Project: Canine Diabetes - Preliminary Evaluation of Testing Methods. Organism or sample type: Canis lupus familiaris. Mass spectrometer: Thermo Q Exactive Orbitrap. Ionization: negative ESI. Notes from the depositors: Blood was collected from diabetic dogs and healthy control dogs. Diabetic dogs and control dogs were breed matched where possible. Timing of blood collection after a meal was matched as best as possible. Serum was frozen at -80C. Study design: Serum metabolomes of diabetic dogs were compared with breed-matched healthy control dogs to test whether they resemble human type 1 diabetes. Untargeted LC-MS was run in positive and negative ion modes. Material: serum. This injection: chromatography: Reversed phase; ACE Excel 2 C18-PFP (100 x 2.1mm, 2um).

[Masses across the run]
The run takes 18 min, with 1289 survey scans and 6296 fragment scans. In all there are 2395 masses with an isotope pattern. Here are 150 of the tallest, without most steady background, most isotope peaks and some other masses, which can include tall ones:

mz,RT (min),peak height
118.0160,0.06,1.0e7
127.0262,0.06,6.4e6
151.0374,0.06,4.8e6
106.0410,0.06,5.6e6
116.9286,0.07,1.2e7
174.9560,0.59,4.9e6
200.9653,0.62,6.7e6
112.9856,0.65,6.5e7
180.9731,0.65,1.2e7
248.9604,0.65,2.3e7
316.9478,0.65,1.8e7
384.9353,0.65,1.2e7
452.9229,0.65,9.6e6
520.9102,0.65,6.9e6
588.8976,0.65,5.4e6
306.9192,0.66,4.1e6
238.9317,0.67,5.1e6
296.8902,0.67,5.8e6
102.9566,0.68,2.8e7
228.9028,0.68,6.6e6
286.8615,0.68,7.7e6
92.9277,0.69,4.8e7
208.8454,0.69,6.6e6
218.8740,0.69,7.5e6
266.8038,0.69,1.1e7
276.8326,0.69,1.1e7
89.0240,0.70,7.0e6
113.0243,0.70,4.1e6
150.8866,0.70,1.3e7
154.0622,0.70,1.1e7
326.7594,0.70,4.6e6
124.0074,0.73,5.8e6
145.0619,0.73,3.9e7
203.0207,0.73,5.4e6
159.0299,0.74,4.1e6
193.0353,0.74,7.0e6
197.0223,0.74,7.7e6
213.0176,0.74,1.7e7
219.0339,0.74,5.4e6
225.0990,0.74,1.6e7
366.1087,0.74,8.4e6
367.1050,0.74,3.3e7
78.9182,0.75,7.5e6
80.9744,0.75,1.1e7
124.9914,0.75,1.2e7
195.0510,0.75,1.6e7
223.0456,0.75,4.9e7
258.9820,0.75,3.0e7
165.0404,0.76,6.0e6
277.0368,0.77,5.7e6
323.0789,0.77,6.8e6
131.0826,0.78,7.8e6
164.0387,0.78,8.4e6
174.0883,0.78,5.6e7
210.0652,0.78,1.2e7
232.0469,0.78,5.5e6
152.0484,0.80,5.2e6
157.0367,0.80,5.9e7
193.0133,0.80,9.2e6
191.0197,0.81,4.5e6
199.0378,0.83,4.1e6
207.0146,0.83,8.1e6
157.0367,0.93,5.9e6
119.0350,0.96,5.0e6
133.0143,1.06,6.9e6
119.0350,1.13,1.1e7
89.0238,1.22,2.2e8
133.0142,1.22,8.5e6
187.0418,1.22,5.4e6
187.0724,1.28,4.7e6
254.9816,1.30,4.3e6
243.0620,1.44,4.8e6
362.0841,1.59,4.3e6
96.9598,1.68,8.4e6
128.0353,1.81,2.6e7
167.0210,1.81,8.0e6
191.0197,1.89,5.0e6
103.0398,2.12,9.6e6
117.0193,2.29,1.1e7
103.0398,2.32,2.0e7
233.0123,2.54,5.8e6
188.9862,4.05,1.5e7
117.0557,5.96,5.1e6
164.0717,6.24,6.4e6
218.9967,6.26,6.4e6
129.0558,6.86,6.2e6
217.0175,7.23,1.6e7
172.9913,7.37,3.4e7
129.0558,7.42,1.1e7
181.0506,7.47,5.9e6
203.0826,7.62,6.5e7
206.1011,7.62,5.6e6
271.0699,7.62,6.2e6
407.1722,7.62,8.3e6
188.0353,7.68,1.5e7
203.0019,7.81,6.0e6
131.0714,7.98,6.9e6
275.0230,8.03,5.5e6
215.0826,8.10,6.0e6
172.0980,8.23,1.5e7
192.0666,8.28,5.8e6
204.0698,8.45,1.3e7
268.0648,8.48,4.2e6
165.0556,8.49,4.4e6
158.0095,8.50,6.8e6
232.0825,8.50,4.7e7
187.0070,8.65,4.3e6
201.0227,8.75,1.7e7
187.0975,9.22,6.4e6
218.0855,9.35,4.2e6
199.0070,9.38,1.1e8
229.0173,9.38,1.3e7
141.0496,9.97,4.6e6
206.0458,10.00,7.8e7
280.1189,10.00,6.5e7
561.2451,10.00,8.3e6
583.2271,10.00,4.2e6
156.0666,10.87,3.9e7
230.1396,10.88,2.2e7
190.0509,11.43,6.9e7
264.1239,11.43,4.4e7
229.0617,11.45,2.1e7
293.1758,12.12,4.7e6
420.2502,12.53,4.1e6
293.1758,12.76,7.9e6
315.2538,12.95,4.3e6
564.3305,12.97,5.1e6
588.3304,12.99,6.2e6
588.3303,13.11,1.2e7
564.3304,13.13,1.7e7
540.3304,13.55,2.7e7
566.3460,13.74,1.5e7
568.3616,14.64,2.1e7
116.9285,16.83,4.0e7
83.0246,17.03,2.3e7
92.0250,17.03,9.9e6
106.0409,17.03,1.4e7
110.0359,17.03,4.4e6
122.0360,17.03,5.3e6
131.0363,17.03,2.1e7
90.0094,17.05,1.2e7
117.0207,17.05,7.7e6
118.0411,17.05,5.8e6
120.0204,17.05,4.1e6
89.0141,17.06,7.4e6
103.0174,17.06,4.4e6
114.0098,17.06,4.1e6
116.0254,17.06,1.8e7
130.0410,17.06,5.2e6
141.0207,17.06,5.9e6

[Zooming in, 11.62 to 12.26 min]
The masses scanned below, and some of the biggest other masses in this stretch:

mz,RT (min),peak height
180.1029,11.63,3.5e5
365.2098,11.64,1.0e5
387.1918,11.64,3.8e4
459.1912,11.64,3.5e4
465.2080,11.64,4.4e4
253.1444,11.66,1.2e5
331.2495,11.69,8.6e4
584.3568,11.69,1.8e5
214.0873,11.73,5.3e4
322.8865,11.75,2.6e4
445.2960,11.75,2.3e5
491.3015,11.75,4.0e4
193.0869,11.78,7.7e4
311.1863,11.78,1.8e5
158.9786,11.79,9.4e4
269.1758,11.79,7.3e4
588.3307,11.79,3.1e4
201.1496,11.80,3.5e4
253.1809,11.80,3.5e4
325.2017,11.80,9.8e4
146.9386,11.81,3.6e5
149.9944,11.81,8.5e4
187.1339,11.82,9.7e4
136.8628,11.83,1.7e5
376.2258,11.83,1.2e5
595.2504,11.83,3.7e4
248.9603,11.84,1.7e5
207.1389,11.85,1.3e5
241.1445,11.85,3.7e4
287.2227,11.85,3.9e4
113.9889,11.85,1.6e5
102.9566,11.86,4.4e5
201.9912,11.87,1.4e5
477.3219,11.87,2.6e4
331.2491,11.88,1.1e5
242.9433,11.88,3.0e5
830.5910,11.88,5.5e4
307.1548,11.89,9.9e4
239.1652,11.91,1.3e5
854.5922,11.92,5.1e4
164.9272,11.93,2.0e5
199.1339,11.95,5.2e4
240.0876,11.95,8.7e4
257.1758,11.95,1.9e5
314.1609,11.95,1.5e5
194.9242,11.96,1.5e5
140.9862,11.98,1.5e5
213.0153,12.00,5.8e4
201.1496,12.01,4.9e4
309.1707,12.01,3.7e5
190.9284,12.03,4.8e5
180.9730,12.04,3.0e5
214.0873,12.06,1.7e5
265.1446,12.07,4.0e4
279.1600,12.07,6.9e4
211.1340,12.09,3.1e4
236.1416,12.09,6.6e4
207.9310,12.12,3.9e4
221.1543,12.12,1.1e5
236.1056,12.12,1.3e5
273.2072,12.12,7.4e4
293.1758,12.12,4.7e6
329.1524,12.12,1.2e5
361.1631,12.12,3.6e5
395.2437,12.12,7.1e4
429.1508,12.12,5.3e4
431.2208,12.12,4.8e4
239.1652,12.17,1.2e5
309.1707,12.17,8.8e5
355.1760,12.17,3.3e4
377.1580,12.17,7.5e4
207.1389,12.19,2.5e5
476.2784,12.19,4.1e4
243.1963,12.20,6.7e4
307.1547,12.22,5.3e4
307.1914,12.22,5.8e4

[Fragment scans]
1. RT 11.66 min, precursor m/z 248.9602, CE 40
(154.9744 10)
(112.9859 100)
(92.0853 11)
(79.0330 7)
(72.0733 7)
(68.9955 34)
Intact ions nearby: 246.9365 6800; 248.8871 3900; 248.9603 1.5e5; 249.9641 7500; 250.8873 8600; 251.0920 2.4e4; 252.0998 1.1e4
Reads as inorganic or metal-containing ion.

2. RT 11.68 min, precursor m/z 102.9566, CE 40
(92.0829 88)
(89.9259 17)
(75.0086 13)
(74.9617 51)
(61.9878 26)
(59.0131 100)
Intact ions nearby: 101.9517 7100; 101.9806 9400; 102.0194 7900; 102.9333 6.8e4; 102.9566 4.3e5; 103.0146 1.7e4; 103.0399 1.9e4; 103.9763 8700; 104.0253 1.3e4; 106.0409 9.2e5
Losses from the precursor: CO to 74.9617.

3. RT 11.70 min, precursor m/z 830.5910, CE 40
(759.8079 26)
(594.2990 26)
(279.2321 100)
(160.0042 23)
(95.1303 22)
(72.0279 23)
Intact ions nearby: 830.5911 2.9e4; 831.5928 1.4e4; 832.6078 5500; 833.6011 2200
Likely the lipid PC 36:2 (C44H84NO8P, [M+HCOO]-).
Fragment ions:
  279.2321 C18H31O2-

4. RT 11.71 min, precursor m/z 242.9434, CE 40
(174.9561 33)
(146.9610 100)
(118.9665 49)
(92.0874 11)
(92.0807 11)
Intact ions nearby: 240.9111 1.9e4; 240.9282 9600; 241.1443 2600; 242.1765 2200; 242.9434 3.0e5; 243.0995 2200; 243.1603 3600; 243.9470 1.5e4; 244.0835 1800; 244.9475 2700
Reads as inorganic or metal-containing ion.

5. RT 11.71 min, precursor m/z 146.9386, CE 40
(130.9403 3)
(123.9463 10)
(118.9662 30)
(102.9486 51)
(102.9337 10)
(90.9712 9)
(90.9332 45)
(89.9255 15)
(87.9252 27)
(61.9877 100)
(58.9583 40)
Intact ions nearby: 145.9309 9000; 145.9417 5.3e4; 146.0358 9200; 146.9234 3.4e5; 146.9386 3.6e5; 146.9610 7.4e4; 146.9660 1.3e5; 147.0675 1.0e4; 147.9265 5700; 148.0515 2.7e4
Reads as inorganic or metal-containing ion. The spectrum may be mixed.

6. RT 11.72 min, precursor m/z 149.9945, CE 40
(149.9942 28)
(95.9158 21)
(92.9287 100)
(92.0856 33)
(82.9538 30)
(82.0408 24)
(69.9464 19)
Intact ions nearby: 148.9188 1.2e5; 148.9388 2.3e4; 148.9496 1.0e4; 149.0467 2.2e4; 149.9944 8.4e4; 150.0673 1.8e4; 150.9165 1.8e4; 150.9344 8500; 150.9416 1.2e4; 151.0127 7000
Reads as inorganic or metal-containing ion.

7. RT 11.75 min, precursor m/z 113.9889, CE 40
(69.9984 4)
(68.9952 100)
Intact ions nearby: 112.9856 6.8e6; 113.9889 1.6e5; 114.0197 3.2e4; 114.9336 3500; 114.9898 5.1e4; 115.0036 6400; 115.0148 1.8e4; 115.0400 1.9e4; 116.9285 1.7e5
[M-H]- of C2HF3O2, probably Trifluoroacetic acid, O=C(O)C(F)(F)F. Class: Carboxylic acids and derivatives. What was isolated is the M+1 isotope of that ion.

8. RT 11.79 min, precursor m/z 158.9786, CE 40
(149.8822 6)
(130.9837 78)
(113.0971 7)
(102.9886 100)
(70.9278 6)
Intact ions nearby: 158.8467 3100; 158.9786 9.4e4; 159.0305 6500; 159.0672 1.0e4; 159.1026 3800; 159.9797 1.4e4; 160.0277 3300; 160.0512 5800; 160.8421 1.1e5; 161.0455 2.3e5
Reads as magnesium adduct ion (MgC3H3O6-). This scan alone may not settle the call.

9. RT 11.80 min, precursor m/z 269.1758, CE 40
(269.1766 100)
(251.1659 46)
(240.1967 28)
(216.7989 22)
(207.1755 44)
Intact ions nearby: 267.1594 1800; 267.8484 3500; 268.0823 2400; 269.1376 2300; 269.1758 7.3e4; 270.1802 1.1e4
C15H25O4-; most likely C15H26O4 as [M-H]-. No structure assigned.
Fragment ions:
  269.1766 C15H25O4- (precursor)
  251.1659 C15H23O3- (loss of H2O)
  207.1755 C14H23O- (loss of CH2O3)

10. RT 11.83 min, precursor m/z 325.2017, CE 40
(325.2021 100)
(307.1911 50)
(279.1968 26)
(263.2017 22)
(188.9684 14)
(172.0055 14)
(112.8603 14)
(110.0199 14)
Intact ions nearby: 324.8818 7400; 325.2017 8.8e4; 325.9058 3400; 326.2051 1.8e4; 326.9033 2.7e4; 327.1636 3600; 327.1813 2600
Composition C18H29O5-; not identified further.
Fragment ions:
  325.2021 C18H29O5- (precursor)
  307.1911 C18H27O4- (loss of H2O)
  279.1968 C17H27O3- (loss of CH2O2)
  263.2017 C17H27O2- (loss of CH2O3)

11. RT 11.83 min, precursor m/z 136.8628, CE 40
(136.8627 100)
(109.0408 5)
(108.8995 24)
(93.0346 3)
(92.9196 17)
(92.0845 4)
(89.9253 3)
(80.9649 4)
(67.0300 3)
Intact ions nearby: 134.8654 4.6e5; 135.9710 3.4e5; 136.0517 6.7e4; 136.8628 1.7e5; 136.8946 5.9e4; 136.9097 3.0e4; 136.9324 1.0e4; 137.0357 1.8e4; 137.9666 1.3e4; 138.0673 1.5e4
Reads as inorganic or metal-containing ion.

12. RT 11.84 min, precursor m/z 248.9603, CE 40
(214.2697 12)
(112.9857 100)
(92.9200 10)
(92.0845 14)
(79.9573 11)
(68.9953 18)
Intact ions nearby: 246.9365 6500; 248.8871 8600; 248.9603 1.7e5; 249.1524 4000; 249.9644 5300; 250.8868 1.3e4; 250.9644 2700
Reads as inorganic or metal-containing ion. This scan alone may not settle the call.

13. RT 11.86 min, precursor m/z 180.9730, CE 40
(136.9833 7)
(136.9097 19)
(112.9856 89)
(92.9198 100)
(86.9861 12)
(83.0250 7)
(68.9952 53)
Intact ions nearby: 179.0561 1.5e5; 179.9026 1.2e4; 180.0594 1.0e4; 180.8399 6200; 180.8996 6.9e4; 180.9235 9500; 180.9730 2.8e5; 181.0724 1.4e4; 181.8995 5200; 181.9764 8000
Composition C3HF3NaO4-; not identified further. Class: Carboxylic acids and derivatives. Another ion of the same compound would help confirm this.
Fragment ions:
  136.9833 C2HF3NaO2- (loss of CO2)
  112.9856 C2F3O2- (loss of CHNaO2)
  86.9861 CHFNaO2- (loss of C2F2O2)
  68.9952 CF3-

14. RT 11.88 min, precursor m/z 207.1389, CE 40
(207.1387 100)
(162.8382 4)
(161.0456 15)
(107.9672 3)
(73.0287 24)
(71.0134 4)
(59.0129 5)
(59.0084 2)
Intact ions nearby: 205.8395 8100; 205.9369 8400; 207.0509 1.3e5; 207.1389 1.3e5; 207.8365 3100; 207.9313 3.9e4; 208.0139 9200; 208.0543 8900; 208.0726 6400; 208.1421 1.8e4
Composition C13H19O2-; not identified further.
Fragment ions:
  207.1387 C13H19O2- (precursor)
  73.0287 C3H5O2-
  71.0134 C3H3O2-
  59.0129 C2H3O2-

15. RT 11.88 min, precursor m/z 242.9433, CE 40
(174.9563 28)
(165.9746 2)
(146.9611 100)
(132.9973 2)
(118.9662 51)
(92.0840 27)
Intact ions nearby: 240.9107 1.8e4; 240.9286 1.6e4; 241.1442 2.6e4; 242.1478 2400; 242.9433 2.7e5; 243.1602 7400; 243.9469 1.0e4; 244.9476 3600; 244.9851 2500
Reads as inorganic or metal-containing ion.

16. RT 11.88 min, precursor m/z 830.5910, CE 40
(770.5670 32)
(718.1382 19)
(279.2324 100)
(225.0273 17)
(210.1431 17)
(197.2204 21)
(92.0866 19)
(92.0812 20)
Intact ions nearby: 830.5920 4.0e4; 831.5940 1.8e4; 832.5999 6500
Likely the lipid PC 36:2 (C44H84NO8P, [M+HCOO]-).

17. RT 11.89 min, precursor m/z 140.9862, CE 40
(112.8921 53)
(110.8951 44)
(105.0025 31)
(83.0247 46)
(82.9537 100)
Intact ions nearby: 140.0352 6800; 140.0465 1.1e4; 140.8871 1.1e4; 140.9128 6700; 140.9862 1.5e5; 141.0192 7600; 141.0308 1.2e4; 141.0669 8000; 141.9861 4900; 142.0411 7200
Reads as inorganic or metal-containing ion.

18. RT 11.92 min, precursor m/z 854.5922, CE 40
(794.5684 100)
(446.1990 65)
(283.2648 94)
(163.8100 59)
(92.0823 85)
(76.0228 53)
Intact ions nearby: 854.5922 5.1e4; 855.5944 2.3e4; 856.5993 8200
Tentative composition C47H85NO10P-.

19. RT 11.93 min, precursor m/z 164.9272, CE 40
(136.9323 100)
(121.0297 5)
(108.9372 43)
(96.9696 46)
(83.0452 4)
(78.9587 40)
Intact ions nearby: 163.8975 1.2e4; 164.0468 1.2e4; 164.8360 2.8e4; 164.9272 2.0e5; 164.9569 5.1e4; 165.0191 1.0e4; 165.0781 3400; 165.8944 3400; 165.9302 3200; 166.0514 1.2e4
Reads as inorganic or metal-containing ion.

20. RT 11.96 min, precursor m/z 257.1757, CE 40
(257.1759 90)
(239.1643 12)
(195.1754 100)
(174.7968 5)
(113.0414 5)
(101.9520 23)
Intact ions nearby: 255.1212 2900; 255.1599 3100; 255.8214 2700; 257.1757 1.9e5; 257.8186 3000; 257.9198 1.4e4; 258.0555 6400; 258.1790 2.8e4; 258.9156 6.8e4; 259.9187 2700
C14H25O4-; most likely C14H26O4 as [M-H]-. No structure assigned. Class: Fatty Acyls.
Chance of each structure for C14H26O4 [M-H]-:
  Tetradecanedioic acid, O=C(O)CCCCCCCCCCCCC(=O)O: 0.16
  not listed: 0.84
Fragment ions:
  257.1759 C14H25O4- (precursor)
  195.1754 C13H23O- (loss of CH2O3)

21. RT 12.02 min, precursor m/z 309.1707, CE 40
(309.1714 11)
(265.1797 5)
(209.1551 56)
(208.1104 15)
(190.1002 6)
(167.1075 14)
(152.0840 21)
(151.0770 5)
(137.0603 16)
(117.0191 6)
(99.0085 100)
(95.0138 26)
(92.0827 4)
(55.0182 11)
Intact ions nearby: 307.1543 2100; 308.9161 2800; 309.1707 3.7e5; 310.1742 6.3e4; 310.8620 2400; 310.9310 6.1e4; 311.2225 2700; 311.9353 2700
Composition C17H25O5-; not identified further.
Fragment ions:
  309.1714 C17H25O5- (precursor)
  209.1551 C13H21O2-
  208.1104 C12H16O3-•
  167.1075 C10H15O2-
  152.0840 C9H12O2-•
  151.0770 C9H11O2-
  137.0603 C8H9O2-
  117.0191 C4H5O4-
  99.0085 C4H3O3-
  95.0138 C5H3O2-
  55.0182 C3H3O-

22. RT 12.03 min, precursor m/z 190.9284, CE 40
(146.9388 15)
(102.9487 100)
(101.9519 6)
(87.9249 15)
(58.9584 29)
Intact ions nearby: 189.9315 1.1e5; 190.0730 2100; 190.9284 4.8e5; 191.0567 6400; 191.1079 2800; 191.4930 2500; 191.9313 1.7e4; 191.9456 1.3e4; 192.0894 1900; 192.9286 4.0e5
Reads as inorganic or metal-containing ion.

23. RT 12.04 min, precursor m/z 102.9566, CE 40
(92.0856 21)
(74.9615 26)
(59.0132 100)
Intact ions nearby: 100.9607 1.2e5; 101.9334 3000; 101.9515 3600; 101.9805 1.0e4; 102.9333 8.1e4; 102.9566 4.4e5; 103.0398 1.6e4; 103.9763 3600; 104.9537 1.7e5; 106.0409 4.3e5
Reads as inorganic or metal-containing ion. This scan alone may not settle the call.

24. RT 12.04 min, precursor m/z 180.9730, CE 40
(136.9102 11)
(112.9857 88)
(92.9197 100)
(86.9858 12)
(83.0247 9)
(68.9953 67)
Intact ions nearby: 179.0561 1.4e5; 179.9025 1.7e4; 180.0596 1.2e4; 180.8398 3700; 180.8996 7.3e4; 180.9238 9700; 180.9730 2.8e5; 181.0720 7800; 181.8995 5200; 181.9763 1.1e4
Reads as inorganic or metal-containing ion.

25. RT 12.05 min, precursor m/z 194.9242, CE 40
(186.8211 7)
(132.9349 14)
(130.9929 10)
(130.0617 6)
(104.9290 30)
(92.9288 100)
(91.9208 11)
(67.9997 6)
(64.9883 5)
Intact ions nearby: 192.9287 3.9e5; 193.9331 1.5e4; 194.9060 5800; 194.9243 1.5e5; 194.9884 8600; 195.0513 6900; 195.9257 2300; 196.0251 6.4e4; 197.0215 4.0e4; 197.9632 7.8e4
Reads as inorganic or metal-containing ion.

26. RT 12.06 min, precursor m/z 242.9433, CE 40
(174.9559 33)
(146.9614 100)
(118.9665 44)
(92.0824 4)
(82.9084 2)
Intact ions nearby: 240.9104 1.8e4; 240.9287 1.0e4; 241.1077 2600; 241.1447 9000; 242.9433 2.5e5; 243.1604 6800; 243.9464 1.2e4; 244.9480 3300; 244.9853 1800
Reads as inorganic or metal-containing ion. This scan alone may not settle the call.

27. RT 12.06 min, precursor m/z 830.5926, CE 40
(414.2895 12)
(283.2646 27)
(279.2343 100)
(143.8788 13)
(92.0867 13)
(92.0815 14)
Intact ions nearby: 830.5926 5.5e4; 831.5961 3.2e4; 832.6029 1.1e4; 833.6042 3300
C45H85NO10P-; most likely C44H84NO8P as [M+HCOO]-. No structure assigned. Class: Glycerophospholipids. This scan alone may not settle the call.
Fragment ions:
  283.2646 C18H35O2-

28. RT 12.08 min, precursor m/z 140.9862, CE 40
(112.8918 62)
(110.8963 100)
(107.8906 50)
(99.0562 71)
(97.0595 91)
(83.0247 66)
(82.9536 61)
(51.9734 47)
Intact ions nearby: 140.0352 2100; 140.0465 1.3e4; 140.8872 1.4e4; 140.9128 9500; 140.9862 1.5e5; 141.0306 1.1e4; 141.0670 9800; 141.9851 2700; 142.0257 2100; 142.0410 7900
Reads as inorganic or metal-containing ion. This scan alone may not settle the call.

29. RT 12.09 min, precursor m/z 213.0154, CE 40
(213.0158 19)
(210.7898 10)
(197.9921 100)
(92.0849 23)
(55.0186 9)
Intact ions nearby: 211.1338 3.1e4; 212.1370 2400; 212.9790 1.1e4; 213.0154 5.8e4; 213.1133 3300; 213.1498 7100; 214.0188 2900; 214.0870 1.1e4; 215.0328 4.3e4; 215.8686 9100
C7H5N2O6-; most likely C7H6N2O6 as [M-H]-. No structure assigned. This scan alone may not settle the call.
Chance of each structure for C7H6N2O6 [M-H]-:
  2-Methoxy-4,6-dinitrophenol, COc1cc([N+](=O)[O-])cc([N+](=O)[O-])c1O: 0.06
  COc1cc([N+](=O)[O-])c(O)cc1[N+](=O)[O-] (in silico): 0.06
  not listed: 0.88
Fragment ions:
  213.0158 C7H5N2O6- (precursor)
  55.0186 C3H3O-

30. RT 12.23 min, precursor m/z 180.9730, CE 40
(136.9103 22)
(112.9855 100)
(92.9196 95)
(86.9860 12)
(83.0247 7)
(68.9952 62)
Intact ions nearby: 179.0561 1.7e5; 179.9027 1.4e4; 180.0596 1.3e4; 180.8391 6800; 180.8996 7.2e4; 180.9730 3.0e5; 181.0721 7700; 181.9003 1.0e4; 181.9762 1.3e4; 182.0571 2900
[M-H+HCOONa]- of C2HF3O2, probably Trifluoroacetic acid, O=C(O)C(F)(F)F. Class: Carboxylic acids and derivatives. Another ion of the same compound would help confirm this.
Fragment ions:
  112.9855 C2F3O2- (loss of CHNaO2)
  86.9860 CHFNaO2- (loss of C2F2O2)
  68.9952 CF3-

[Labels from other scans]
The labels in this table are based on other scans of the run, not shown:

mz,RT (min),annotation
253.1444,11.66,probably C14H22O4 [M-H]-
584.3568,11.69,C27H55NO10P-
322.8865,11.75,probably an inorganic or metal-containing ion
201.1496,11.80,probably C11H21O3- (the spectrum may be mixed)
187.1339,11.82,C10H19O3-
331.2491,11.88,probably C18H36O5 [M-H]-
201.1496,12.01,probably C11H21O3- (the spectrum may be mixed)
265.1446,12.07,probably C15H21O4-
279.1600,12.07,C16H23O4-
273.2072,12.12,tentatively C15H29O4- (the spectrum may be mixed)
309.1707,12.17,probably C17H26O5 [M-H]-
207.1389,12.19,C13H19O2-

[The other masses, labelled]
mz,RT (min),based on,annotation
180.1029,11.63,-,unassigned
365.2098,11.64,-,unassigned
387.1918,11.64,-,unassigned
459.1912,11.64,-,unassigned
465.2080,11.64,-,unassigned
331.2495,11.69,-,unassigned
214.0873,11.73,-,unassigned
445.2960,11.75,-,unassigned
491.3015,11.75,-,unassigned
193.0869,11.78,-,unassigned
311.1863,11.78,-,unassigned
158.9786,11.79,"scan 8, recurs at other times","probably a magnesium adduct ion (perhaps background, or a peak's tail)"
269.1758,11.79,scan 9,probably C15H26O4 [M-H]-
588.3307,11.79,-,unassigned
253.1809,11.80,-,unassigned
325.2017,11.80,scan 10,C18H29O5-
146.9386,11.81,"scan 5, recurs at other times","probably an inorganic or metal-containing ion (perhaps background, or a peak's tail)"
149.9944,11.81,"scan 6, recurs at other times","probably an inorganic or metal-containing ion (perhaps background, or a peak's tail)"
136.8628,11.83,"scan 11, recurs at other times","probably an inorganic or metal-containing ion (perhaps background, or a peak's tail)"
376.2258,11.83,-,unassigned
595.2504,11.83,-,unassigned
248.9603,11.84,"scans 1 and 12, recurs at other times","probably an inorganic or metal-containing ion (perhaps background, or a peak's tail)"
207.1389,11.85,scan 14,C13H19O2-
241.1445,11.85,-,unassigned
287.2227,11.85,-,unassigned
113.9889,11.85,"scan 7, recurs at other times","perhaps an isotope peak of C2F3O2- (perhaps background, or a peak's tail)"
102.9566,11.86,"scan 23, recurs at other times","probably an inorganic or metal-containing ion (perhaps background, or a peak's tail)"
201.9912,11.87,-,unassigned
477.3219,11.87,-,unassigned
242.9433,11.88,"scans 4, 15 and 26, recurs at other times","probably an inorganic or metal-containing ion (perhaps background, or a peak's tail)"
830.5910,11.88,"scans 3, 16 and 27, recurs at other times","likely PC 36:2, C44H84NO8P [M+HCOO]- (perhaps background, or a peak's tail)"
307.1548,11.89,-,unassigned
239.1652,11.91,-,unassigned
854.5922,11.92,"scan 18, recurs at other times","tentatively C47H85NO10P- (perhaps background, or a peak's tail)"
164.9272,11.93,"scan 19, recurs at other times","probably an inorganic or metal-containing ion (perhaps background, or a peak's tail)"
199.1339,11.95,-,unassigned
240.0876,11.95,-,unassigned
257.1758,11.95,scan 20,probably C14H26O4 [M-H]-
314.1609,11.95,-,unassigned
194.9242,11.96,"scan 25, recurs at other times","probably an inorganic or metal-containing ion (perhaps background, or a peak's tail)"
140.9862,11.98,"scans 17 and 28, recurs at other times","probably an inorganic or metal-containing ion (perhaps background, or a peak's tail)"
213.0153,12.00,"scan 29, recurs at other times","probably C7H6N2O6 [M-H]- (perhaps background, or a peak's tail)"
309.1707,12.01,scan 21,C17H25O5-
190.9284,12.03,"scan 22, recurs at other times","probably an inorganic or metal-containing ion (perhaps background, or a peak's tail)"
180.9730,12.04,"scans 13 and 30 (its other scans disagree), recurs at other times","likely Trifluoroacetic acid, C2HF3O2 [M-H+HCOONa]-, usually a lab contaminant (perhaps background, or a peak's tail)"
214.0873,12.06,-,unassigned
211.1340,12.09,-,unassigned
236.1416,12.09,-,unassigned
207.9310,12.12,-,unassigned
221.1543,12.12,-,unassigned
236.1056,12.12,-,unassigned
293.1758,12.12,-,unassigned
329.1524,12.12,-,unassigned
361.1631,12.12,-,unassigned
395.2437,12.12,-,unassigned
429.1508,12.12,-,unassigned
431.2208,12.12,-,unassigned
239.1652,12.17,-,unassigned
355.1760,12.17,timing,probably [M+HCOO]- of the molecule that gives 309.1707 (C17H26O5)
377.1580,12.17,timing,probably [M-H+HCOONa]- of the molecule that gives 309.1707 (C17H26O5)
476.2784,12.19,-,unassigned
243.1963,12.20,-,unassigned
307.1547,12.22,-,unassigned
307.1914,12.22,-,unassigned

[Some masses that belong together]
- At 12.17 min, 3 masses probably come from one molecule, C17H26O5: 309.1707 [M-H]-, 355.1760 [M+HCOO]- and 377.1580 [M-H+HCOONa]-.